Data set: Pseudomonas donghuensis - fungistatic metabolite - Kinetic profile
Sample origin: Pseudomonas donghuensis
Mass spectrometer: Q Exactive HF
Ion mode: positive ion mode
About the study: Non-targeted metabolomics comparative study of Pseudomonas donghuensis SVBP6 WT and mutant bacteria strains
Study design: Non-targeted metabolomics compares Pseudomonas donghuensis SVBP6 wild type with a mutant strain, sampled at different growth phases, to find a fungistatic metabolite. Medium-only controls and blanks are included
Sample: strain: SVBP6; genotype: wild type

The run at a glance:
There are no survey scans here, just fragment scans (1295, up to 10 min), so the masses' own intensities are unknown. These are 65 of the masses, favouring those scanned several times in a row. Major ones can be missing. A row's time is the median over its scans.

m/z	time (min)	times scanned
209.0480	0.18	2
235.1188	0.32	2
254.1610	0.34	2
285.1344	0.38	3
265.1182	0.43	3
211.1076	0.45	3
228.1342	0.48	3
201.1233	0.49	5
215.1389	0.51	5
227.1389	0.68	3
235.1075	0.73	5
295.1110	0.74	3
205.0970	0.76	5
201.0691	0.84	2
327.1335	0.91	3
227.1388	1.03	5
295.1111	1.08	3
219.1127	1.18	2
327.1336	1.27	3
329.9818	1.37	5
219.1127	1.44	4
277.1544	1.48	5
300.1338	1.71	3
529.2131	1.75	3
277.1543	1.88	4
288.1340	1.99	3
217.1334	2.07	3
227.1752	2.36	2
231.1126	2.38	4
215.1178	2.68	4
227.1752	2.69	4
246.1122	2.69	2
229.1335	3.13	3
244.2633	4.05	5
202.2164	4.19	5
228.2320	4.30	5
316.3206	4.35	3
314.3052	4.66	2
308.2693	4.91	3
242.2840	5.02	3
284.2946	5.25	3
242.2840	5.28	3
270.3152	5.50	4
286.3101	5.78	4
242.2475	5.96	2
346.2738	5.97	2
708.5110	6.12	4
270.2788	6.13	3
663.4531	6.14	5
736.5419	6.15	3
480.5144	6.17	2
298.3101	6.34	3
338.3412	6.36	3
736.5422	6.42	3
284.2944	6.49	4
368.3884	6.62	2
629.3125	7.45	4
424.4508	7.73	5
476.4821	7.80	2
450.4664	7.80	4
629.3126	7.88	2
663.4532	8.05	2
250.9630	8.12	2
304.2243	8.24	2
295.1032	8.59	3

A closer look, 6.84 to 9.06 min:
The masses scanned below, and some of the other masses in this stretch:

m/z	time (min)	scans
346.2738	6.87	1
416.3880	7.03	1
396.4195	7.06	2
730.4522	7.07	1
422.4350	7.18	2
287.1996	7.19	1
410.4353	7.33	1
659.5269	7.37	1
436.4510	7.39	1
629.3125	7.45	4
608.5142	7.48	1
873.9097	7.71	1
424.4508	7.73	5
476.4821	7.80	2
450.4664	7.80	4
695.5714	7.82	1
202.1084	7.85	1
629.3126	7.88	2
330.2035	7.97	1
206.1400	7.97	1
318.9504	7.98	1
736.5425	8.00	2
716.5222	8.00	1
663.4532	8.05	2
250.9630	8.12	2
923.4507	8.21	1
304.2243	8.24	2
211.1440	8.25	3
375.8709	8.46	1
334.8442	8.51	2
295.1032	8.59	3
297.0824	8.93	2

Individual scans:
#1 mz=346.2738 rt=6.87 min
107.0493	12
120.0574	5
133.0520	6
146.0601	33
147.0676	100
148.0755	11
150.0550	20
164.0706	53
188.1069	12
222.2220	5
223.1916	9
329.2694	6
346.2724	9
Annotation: Ion formula C22H36NO2+; adduct and structure open. Confidence 0.97.
Fragment ions: 346.2724 C22H36NO2+ (precursor) | 222.2220 C15H28N+ | 188.1069 C12H14NO+ | 164.0706 C9H10NO2+ | 150.0550 C8H8NO2+ | 148.0755 C9H10NO+ | 147.0676 C9H9NO+• | 146.0601 C9H8NO+ | 107.0493 C7H7O+

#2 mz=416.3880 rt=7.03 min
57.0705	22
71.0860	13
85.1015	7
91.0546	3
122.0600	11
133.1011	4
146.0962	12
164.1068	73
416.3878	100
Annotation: C28H50NO+; most likely C28H49NO as [M+H]+. No structure assigned. Confidence 0.94.
Fragment ions: 416.3878 C28H50NO+ (precursor) | 164.1068 C10H14NO+ | 146.0962 C10H12N+ | 133.1011 C10H13+ | 122.0600 C7H8NO+ | 91.0546 C7H7+ | 85.1015 C6H13+ | 71.0860 C5H11+ | 57.0705 C4H9+

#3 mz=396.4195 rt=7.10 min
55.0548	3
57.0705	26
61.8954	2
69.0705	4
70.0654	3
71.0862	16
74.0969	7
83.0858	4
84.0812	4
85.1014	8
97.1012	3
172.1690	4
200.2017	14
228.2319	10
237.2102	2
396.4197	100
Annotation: C26H54NO+; most likely C26H53NO as [M+H]+. No structure assigned. Confidence 0.92.
Fragment ions: 396.4197 C26H54NO+ (precursor) | 228.2319 C14H30NO+ | 200.2017 C12H26NO+ | 172.1690 C10H22NO+ | 97.1012 C7H13+ | 85.1014 C6H13+ | 84.0812 C5H10N+ | 83.0858 C6H11+ | 74.0969 C4H12N+ | 71.0862 C5H11+ | 70.0654 C4H8N+ | 69.0705 C5H9+ | 57.0705 C4H9+ | 55.0548 C4H7+

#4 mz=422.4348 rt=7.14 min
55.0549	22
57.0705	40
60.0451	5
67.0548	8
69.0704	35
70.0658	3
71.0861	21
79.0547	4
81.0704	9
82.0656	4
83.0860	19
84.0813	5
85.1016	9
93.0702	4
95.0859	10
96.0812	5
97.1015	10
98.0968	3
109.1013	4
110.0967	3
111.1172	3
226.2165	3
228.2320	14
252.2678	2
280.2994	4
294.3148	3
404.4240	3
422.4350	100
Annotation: Ion formula C28H56NO+; adduct and structure open. Confidence 0.99.
Fragment ions: 422.4350 C28H56NO+ (precursor) | 294.3148 C20H40N+ | 280.2994 C19H38N+ | 252.2678 C17H34N+ | 228.2320 C14H30NO+ | 226.2165 C14H28NO+ | 111.1172 C8H15+ | 110.0967 C7H12N+ | 109.1013 C8H13+ | 98.0968 C6H12N+ | 97.1015 C7H13+ | 96.0812 C6H10N+ | 95.0859 C7H11+ | 93.0702 C7H9+ | 85.1016 C6H13+ | 84.0813 C5H10N+ | 83.0860 C6H11+ | 82.0656 C5H8N+ | 81.0704 C6H9+ | 79.0547 C6H7+ | 71.0861 C5H11+ | 70.0658 C4H8N+ | 69.0704 C5H9+ | 67.0548 C5H7+ | 60.0451 C2H6NO+ | 57.0705 C4H9+ | 55.0549 C4H7+

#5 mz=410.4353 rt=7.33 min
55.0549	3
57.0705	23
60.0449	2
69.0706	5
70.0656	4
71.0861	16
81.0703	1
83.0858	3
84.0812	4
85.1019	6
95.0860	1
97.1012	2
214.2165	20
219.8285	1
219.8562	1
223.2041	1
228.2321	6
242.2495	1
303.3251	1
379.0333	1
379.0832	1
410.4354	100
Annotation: C27H56NO+; most likely C27H55NO as [M+H]+. No structure assigned. Confidence 0.91.
Fragment ions: 410.4354 C27H56NO+ (precursor) | 228.2321 C14H30NO+ | 214.2165 C13H28NO+ | 97.1012 C7H13+ | 95.0860 C7H11+ | 85.1019 C6H13+ | 84.0812 C5H10N+ | 83.0858 C6H11+ | 81.0703 C6H9+ | 71.0861 C5H11+ | 70.0656 C4H8N+ | 69.0706 C5H9+ | 60.0449 C2H6NO+ | 57.0705 C4H9+ | 55.0549 C4H7+

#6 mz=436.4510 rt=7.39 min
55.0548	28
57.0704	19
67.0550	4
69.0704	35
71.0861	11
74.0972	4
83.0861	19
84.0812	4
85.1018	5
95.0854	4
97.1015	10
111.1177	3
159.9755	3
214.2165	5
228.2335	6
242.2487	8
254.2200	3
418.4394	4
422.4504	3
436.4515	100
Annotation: Ion formula C29H58NO+; adduct and structure open. Confidence 0.93.
Fragment ions: 436.4515 C29H58NO+ (precursor) | 242.2487 C15H32NO+ | 214.2165 C13H28NO+ | 111.1177 C8H15+ | 97.1015 C7H13+ | 95.0854 C7H11+ | 85.1018 C6H13+ | 84.0812 C5H10N+ | 83.0861 C6H11+ | 74.0972 C4H12N+ | 71.0861 C5H11+ | 69.0704 C5H9+ | 67.0550 C5H7+ | 57.0704 C4H9+ | 55.0548 C4H7+

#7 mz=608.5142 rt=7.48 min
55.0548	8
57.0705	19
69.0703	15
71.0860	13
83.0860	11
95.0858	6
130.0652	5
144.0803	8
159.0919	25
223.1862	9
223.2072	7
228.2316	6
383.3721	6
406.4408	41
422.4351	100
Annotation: Fragments with one fitting formula: 159.0919 C10H11N2+, 95.0858 C7H11+, 83.0860 C6H11+, 71.0860 C5H11+, 69.0703 C5H9+. Formula candidates: C39H66N3O2+, score 0.50.

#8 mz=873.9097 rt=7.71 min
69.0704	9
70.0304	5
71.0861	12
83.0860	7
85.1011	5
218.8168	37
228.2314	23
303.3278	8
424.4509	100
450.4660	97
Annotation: Fragments with one fitting formula: 85.1011 C6H13+, 83.0860 C6H11+.

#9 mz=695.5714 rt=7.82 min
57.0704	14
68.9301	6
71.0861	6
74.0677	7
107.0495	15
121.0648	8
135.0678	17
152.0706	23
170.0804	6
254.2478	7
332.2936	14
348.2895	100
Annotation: Possibly a dimer of the ion at 348.2895. Fragments with one fitting formula: 152.0706 C8H10NO2+, 121.0648 C8H9O+, 107.0495 C7H7O+, 57.0704 C4H9+.

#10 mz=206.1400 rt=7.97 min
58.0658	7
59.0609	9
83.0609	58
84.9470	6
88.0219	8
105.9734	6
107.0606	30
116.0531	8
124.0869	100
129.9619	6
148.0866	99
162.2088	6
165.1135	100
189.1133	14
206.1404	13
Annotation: Ion formula C10H16N5+; adduct and structure open. Confidence 1.00.
Fragment ions: 206.1404 C10H16N5+ (precursor) | 189.1133 C10H13N4+ (NH3 lost) | 165.1135 C8H13N4+ (C2H3N lost) | 148.0866 C8H10N3+ (C2H6N2 lost) | 124.0869 C6H10N3+ (C4H6N2 lost) | 107.0606 C6H7N2+ (C4H9N3 lost) | 83.0609 C4H7N2+ | 59.0609 C2H7N2+ | 58.0658 C3H8N+

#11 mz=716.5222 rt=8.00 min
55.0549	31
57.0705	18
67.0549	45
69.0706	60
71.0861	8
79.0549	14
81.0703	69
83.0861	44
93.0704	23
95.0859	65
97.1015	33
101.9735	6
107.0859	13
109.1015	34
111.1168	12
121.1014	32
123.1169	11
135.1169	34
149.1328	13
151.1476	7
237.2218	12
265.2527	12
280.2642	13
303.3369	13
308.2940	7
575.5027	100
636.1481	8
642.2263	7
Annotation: PE 34:2, C39H74NO8P, [M+H]+; phosphatidylethanolamine by its class-specific fragments.
Fragment ions: 575.5027 C37H67O4+ | 280.2642 C18H34NO+ | 265.2527 C18H33O+ | 237.2218 C16H29O+ | 151.1476 C11H19+ | 149.1328 C11H17+ | 135.1169 C10H15+ | 123.1169 C9H15+ | 121.1014 C9H13+ | 111.1168 C8H15+ | 109.1015 C8H13+ | 107.0859 C8H11+ | 97.1015 C7H13+ | 95.0859 C7H11+ | 93.0704 C7H9+ | 83.0861 C6H11+ | 81.0703 C6H9+ | 79.0549 C6H7+ | 71.0861 C5H11+ | 69.0706 C5H9+ | 67.0549 C5H7+ | 57.0705 C4H9+ | 55.0549 C4H7+

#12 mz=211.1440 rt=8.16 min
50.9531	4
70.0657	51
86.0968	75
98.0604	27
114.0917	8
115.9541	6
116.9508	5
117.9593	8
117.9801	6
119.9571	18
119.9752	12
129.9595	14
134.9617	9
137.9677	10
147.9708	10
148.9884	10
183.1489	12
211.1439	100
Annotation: C11H19N2O2+; most likely C11H18N2O2 as [M+H]+. No structure assigned. Confidence 0.86. Class: Carboxylic acids and derivatives.
Fragment ions: 211.1439 C11H19N2O2+ (precursor) | 183.1489 C10H19N2O+ (CO lost) | 114.0917 C6H12NO+ (C5H7NO lost) | 98.0604 C5H8NO+ | 86.0968 C5H12N+ | 70.0657 C4H8N+

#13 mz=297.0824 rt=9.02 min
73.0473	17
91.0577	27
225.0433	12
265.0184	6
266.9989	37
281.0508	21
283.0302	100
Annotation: Probably not a sample metabolite as such: iron adduct ion, FeC10H25O4S+. Confidence 0.68.

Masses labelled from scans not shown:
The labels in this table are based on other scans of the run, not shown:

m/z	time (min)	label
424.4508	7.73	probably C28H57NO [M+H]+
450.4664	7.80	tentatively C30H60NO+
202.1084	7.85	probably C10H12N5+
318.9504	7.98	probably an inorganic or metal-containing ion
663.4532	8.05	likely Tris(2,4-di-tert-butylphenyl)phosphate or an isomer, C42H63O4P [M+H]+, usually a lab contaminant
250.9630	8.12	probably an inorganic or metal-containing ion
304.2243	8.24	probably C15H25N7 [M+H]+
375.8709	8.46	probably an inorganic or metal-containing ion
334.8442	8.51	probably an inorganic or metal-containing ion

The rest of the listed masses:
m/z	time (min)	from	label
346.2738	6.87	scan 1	C22H36NO2+
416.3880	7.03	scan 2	probably C28H49NO [M+H]+
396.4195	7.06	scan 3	probably C26H53NO [M+H]+
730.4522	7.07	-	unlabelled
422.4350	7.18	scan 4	C28H56NO+
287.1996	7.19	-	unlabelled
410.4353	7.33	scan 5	probably C27H55NO [M+H]+
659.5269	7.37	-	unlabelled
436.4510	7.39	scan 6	C29H58NO+
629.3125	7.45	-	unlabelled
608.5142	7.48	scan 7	unlabelled
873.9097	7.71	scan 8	unlabelled
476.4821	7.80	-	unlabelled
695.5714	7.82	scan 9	unlabelled
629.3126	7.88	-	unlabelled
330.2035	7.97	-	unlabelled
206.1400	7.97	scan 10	C10H16N5+
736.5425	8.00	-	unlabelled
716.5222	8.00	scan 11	PE 34:2, C39H74NO8P [M+H]+
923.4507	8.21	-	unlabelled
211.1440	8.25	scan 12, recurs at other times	probably C11H18N2O2 [M+H]+ (perhaps background, or a peak's tail)
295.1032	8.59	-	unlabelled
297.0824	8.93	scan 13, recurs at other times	probably an iron adduct ion (perhaps background, or a peak's tail)